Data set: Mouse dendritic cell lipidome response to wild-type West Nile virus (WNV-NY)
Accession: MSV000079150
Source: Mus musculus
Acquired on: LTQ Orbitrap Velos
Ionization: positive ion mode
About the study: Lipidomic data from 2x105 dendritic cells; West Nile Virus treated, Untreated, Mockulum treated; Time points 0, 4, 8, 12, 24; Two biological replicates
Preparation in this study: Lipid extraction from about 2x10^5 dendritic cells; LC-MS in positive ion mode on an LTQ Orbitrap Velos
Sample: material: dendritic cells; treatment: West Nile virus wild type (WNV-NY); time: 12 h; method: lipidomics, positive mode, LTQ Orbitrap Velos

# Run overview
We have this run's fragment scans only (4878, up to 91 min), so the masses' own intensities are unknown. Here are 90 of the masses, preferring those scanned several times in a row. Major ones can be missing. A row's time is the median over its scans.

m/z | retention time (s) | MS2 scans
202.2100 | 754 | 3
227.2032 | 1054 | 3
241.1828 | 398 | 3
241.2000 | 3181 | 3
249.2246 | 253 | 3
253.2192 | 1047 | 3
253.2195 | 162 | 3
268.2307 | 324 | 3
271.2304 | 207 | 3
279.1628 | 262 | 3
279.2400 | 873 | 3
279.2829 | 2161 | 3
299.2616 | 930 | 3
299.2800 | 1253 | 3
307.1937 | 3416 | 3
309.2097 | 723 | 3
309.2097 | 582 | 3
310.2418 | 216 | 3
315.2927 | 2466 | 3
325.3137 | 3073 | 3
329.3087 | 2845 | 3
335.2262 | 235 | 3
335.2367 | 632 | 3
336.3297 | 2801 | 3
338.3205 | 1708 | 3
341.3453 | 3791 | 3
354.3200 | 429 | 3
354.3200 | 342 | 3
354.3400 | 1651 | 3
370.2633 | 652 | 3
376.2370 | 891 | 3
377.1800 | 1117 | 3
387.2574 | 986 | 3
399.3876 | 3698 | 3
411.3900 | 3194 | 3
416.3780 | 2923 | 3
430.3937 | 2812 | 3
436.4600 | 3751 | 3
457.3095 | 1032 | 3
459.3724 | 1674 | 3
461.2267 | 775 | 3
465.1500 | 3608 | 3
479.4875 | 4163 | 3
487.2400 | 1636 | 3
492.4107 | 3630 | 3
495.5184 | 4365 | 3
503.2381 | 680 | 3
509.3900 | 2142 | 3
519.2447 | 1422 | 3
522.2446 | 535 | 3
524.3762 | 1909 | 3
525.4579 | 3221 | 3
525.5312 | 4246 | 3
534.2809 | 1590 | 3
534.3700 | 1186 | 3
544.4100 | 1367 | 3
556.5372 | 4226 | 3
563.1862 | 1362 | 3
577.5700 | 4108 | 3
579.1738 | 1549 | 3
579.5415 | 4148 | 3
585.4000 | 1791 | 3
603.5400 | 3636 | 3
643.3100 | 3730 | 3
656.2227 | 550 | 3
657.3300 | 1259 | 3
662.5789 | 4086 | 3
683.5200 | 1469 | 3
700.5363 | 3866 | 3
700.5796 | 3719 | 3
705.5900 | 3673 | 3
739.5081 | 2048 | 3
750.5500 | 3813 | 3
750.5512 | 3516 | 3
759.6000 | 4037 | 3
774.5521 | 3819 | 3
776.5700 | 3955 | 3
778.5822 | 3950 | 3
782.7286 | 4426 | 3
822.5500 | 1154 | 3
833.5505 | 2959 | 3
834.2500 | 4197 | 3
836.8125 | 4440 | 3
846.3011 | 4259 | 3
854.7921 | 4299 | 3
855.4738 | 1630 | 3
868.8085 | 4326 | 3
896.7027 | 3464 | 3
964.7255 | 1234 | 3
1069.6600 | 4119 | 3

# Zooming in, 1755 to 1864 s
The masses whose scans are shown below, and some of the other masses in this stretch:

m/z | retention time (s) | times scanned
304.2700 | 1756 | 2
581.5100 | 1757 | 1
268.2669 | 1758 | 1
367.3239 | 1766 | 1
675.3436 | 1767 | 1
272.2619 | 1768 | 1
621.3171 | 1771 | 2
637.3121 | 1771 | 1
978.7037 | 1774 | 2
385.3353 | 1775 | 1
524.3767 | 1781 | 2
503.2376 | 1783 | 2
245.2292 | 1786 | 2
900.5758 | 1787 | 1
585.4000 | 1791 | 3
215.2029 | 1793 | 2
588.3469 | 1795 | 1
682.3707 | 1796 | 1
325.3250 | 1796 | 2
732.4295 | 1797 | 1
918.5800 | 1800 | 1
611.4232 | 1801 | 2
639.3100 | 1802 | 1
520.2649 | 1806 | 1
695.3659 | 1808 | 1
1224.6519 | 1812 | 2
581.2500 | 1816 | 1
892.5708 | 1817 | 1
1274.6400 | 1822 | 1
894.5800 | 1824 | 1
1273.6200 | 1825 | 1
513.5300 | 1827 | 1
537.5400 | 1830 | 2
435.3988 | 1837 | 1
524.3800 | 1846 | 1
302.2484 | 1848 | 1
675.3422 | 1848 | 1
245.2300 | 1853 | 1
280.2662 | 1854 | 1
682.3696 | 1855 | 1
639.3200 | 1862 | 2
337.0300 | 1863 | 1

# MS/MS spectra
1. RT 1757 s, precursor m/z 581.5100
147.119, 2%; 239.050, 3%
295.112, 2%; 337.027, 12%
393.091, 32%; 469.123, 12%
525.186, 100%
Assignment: Best ion formula, uncertain: C36H66N2NaO2+. This ion alone may not settle the call.

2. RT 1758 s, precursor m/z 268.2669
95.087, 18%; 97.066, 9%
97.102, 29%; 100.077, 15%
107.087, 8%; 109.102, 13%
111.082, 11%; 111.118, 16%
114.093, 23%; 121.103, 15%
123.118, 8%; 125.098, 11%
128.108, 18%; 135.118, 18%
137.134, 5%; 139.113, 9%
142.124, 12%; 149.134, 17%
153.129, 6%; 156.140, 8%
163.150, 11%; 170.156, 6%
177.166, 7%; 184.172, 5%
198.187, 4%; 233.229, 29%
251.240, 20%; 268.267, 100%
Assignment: Probably FA 17:1 amide, C17H33NO, as [M+H]+. Estimated probability 0.81.
Assigned peaks: m/z 95.087 C7H11+ loss of C10H23NO; m/z 97.066 C6H9O+ loss of C11H25N; m/z 97.102 C7H13+ loss of C10H21NO; m/z 100.077 C5H10NO+ loss of C12H24; m/z 107.087 C8H11+; m/z 109.102 C8H13+ loss of C9H21NO; m/z 111.082 C7H11O+ loss of C10H23N; m/z 111.118 C8H15+ loss of C9H19NO; m/z 114.093 C6H12NO+ loss of C11H22; m/z 121.103 C9H13+; m/z 123.118 C9H15+ loss of C8H19NO; m/z 125.098 C8H13O+ loss of C9H21N; m/z 128.108 C7H14NO+ loss of C10H20; m/z 135.118 C10H15+; m/z 137.134 C10H17+ loss of C7H17NO; m/z 139.113 C9H15O+ loss of C8H19N; m/z 142.124 C8H16NO+ loss of C9H18; m/z 153.129 C10H17O+ loss of C7H17N; m/z 156.140 C9H18NO+ loss of C8H16; m/z 170.156 C10H20NO+ loss of C7H14; m/z 184.172 C11H22NO+ loss of C6H12; m/z 198.187 C12H24NO+ loss of C5H10; m/z 233.229 C17H29+ loss of H2O + NH3; m/z 251.240 C17H31O+ loss of NH3; m/z 268.267 precursor

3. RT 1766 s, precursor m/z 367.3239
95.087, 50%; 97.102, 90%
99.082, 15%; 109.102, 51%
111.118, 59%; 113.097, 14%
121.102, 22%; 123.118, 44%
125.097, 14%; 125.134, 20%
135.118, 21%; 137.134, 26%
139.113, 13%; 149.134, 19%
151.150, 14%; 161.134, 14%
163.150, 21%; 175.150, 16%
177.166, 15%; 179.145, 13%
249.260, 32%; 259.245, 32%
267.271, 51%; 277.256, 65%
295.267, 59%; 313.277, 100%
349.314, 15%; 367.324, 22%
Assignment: Losses from the precursor: H2O to 349.314. Ranked ion formulas (unconfirmed): C23H43O3+, score 0.88. If C23H43O3+: assigned product ions: 349.314 C23H41O2+, 313.277 C19H37O3+, 295.267 C19H35O2+, 277.256 C19H33O+, 267.271 C18H35O+, 249.260 C18H33+, 179.145 C12H19O+, 177.166 C13H21+, 175.150 C13H19+, 163.150 C12H19+, 161.134 C12H17+, 151.150 C11H19+, 149.134 C11H17+, 139.113 C9H15O+, 137.134 C10H17+, 135.118 C10H15+, 125.134 C9H17+, 125.097 C8H13O+, 123.118 C9H15+, 121.102 C9H13+, 113.097 C7H13O+, 111.118 C8H15+, 109.102 C8H13+, 99.082 C6H11O+, 97.102 C7H13+, 95.087 C7H11+.

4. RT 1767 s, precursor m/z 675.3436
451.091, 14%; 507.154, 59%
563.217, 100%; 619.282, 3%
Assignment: Ranked ion formulas (unconfirmed): C36H51O12+, score 0.17.

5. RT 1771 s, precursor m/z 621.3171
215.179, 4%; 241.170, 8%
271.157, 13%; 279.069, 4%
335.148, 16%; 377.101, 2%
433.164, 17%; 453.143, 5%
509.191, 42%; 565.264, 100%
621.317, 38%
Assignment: Composition C33H51O7P2+; not identified further. A better scan would help confirm this.

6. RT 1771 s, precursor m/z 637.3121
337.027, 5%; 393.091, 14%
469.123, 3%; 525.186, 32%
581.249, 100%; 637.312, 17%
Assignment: Best ion formula, uncertain: C33H51O8P2+. This ion alone may not settle the call. Estimated probability 0.62.
Assigned peaks: m/z 393.091 C15H23O8P2+; m/z 525.186 C25H35O8P2+ loss of C8H16; m/z 581.249 C29H43O8P2+ loss of C4H8; m/z 637.312 precursor

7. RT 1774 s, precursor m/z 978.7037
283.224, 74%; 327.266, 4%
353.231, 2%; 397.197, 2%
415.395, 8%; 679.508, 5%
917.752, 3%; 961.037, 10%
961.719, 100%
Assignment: Best ion formula, uncertain: C59H97NO8P+. Some main peaks are unassigned, so the spectrum may be mixed.

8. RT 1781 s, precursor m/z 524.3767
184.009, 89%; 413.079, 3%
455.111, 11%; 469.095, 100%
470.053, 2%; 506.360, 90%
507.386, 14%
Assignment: Composition C26H55NO7P+; not identified further. A better scan would help confirm this.

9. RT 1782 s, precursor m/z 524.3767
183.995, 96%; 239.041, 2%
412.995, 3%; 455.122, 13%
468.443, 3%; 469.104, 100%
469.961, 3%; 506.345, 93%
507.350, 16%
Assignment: Composition C26H55NO7P+; not identified further. A better scan would help confirm this.

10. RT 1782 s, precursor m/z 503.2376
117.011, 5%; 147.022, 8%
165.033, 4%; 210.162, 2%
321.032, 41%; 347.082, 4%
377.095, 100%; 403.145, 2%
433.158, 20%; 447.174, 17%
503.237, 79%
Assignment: Losses from the precursor: C4H8 to 447.174. Ranked ion formulas (unconfirmed): C24H41O7P2+, score 0.10.

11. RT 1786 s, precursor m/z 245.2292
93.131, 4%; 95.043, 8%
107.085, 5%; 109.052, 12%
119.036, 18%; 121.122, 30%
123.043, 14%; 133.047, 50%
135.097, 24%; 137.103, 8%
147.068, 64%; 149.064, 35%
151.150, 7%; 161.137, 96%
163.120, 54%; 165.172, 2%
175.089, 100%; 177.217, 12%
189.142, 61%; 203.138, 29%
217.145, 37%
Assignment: Best ion formula, uncertain: C18H29+. A better scan would help confirm this. Some main peaks are unassigned, so the spectrum may be mixed.

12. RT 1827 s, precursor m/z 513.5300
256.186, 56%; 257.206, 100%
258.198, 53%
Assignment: Best ion formula, uncertain: C32H67N2O2+. The selected precursor is its M+2 isotope peak.

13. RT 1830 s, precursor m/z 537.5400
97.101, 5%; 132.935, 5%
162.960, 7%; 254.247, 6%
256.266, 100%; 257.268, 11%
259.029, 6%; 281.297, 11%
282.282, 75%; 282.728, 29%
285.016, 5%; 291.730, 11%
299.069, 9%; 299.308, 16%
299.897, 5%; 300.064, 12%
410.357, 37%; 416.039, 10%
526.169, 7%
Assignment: [M+H]+ of C34H68N2O2; a weak lead is N-[1-(hexadecanoylamino)ethyl]hexadecanamide, CCCCCCCCCCCCCCCC(=O)NC(C)NC(=O)CCCCCCCCCCCCCCC or something close to it. Estimated probability 0.51.
Assigned peaks: m/z 97.101 C7H13+; m/z 256.266 C16H34NO+; m/z 281.297 C18H37N2+; m/z 282.282 C18H36NO+; m/z 299.308 C18H39N2O+
Possible structures for C34H68N2O2 [M+H]+ (probability): 0.23 N-[1-(hexadecanoylamino)ethyl]hexadecanamide, CCCCCCCCCCCCCCCC(=O)NC(C)NC(=O)CCCCCCCCCCCCCCC; 0.04 N-[2-(hexadecanoylamino)ethyl]hexadecanamide, CCCCCCCCCCCCCCCC(=O)NCCNC(=O)CCCCCCCCCCCCCCC; 0.73 other

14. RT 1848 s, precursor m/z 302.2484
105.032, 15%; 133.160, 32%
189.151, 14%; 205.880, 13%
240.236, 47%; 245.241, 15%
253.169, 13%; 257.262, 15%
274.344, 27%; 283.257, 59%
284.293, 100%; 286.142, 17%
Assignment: Best ion formula, uncertain: C18H33NNaO+. This ion alone may not settle the call.

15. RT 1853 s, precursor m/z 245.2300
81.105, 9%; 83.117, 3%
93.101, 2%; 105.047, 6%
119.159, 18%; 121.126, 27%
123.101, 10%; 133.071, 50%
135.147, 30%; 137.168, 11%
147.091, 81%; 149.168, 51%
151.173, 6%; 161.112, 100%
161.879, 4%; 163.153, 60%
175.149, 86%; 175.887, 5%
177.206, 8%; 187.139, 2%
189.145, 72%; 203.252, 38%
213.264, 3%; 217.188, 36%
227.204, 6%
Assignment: Composition C18H29+; not identified further. May be an in-source fragment. Some main peaks are unassigned, so the spectrum may be mixed.

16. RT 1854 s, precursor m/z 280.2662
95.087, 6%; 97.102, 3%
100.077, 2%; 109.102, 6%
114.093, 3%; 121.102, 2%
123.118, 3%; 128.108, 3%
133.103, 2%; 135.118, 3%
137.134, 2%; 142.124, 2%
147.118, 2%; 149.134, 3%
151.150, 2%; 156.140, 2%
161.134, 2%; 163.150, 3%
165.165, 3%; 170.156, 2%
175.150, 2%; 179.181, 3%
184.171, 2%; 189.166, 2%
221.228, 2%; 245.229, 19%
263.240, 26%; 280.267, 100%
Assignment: Probably FA 18:2 amide, C18H33NO, as [M+H]+. Estimated probability 0.73.
Assigned peaks: m/z 95.087 C7H11+ loss of C11H23NO; m/z 97.102 C7H13+ loss of C11H21NO; m/z 100.077 C5H10NO+ loss of C13H24; m/z 109.102 C8H13+ loss of C10H21NO; m/z 114.093 C6H12NO+ loss of C12H22; m/z 121.102 C9H13+ loss of C9H21NO; m/z 123.118 C9H15+ loss of C9H19NO; m/z 128.108 C7H14NO+ loss of C11H20; m/z 133.103 C10H13+; m/z 135.118 C10H15+ loss of C8H19NO; m/z 137.134 C10H17+ loss of C8H17NO; m/z 142.124 C8H16NO+ loss of C10H18; m/z 147.118 C11H15+; m/z 149.134 C11H17+ loss of C7H17NO; m/z 151.150 C11H19+ loss of C7H15NO; m/z 156.140 C9H18NO+ loss of C9H16; m/z 163.150 C12H19+ loss of C6H15NO; m/z 165.165 C12H21+ loss of C6H13NO; m/z 170.156 C10H20NO+ loss of C8H14; m/z 179.181 C13H23+ loss of C5H11NO; m/z 184.171 C11H22NO+ loss of C7H12; m/z 221.228 C16H29+ loss of C2H5NO; m/z 245.229 C18H29+ loss of H2O + NH3; m/z 263.240 C18H31O+ loss of NH3; m/z 280.267 precursor

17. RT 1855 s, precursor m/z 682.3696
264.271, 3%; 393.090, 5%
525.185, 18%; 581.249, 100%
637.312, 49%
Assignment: Losses from the precursor: C2H7N to 637.312. Ranked ion formulas (unconfirmed): C31H56NO15+, score 0.26.

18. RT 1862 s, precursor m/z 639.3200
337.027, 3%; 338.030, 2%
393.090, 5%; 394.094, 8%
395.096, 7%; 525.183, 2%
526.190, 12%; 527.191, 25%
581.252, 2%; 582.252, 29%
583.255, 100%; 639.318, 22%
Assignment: Losses from the precursor: C4H8 to 583.255. Ranked ion formulas (unconfirmed): C34H48NaO10+, score 0.10.

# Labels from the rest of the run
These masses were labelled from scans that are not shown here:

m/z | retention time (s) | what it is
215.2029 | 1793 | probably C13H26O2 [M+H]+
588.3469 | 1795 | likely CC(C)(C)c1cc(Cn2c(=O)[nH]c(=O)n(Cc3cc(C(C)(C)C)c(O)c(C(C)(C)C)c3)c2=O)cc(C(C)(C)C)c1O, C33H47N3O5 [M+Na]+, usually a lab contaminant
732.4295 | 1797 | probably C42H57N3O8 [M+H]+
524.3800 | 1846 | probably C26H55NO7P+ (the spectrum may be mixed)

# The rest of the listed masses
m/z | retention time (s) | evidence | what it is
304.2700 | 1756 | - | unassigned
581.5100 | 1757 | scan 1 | tentatively C36H66N2NaO2+
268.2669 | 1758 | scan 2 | likely FA 17:1 amide, C17H33NO [M+H]+, usually a lab contaminant
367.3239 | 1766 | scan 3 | unassigned
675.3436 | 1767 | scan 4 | unassigned
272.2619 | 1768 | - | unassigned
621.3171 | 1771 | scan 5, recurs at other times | probably C33H51O7P2+ (perhaps background, or a peak's tail)
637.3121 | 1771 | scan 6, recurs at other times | tentatively C33H51O8P2+ (perhaps background, or a peak's tail)
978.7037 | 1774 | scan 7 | tentatively C59H97NO8P+ (the spectrum may be mixed)
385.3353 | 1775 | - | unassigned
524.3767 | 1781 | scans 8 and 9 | probably C26H55NO7P+
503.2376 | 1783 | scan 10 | unassigned
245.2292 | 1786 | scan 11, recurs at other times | tentatively C18H29+ (the spectrum may be mixed) (perhaps background, or a peak's tail)
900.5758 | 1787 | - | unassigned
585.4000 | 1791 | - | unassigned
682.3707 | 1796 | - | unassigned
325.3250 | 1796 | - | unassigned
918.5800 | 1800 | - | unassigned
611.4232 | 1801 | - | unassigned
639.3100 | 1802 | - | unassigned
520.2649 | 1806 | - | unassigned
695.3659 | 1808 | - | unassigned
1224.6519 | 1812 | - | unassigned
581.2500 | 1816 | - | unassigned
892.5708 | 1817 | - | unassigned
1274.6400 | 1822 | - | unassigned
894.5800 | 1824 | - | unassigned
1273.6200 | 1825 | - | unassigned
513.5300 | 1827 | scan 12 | perhaps an isotope peak of C32H67N2O2+
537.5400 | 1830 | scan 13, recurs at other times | tentatively N-[1-(hexadecanoylamino)ethyl]hexadecanamide or an isomer, C34H68N2O2 [M+H]+ (perhaps background, or a peak's tail)
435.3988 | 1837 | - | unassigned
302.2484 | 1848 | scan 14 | tentatively C18H33NNaO+
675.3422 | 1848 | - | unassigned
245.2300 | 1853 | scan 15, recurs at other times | probably C18H29+ (the spectrum may be mixed) (perhaps background, or a peak's tail)
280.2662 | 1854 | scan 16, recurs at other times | likely FA 18:2 amide, C18H33NO [M+H]+ (perhaps background, or a peak's tail)
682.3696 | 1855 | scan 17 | unassigned
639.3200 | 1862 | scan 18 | unassigned
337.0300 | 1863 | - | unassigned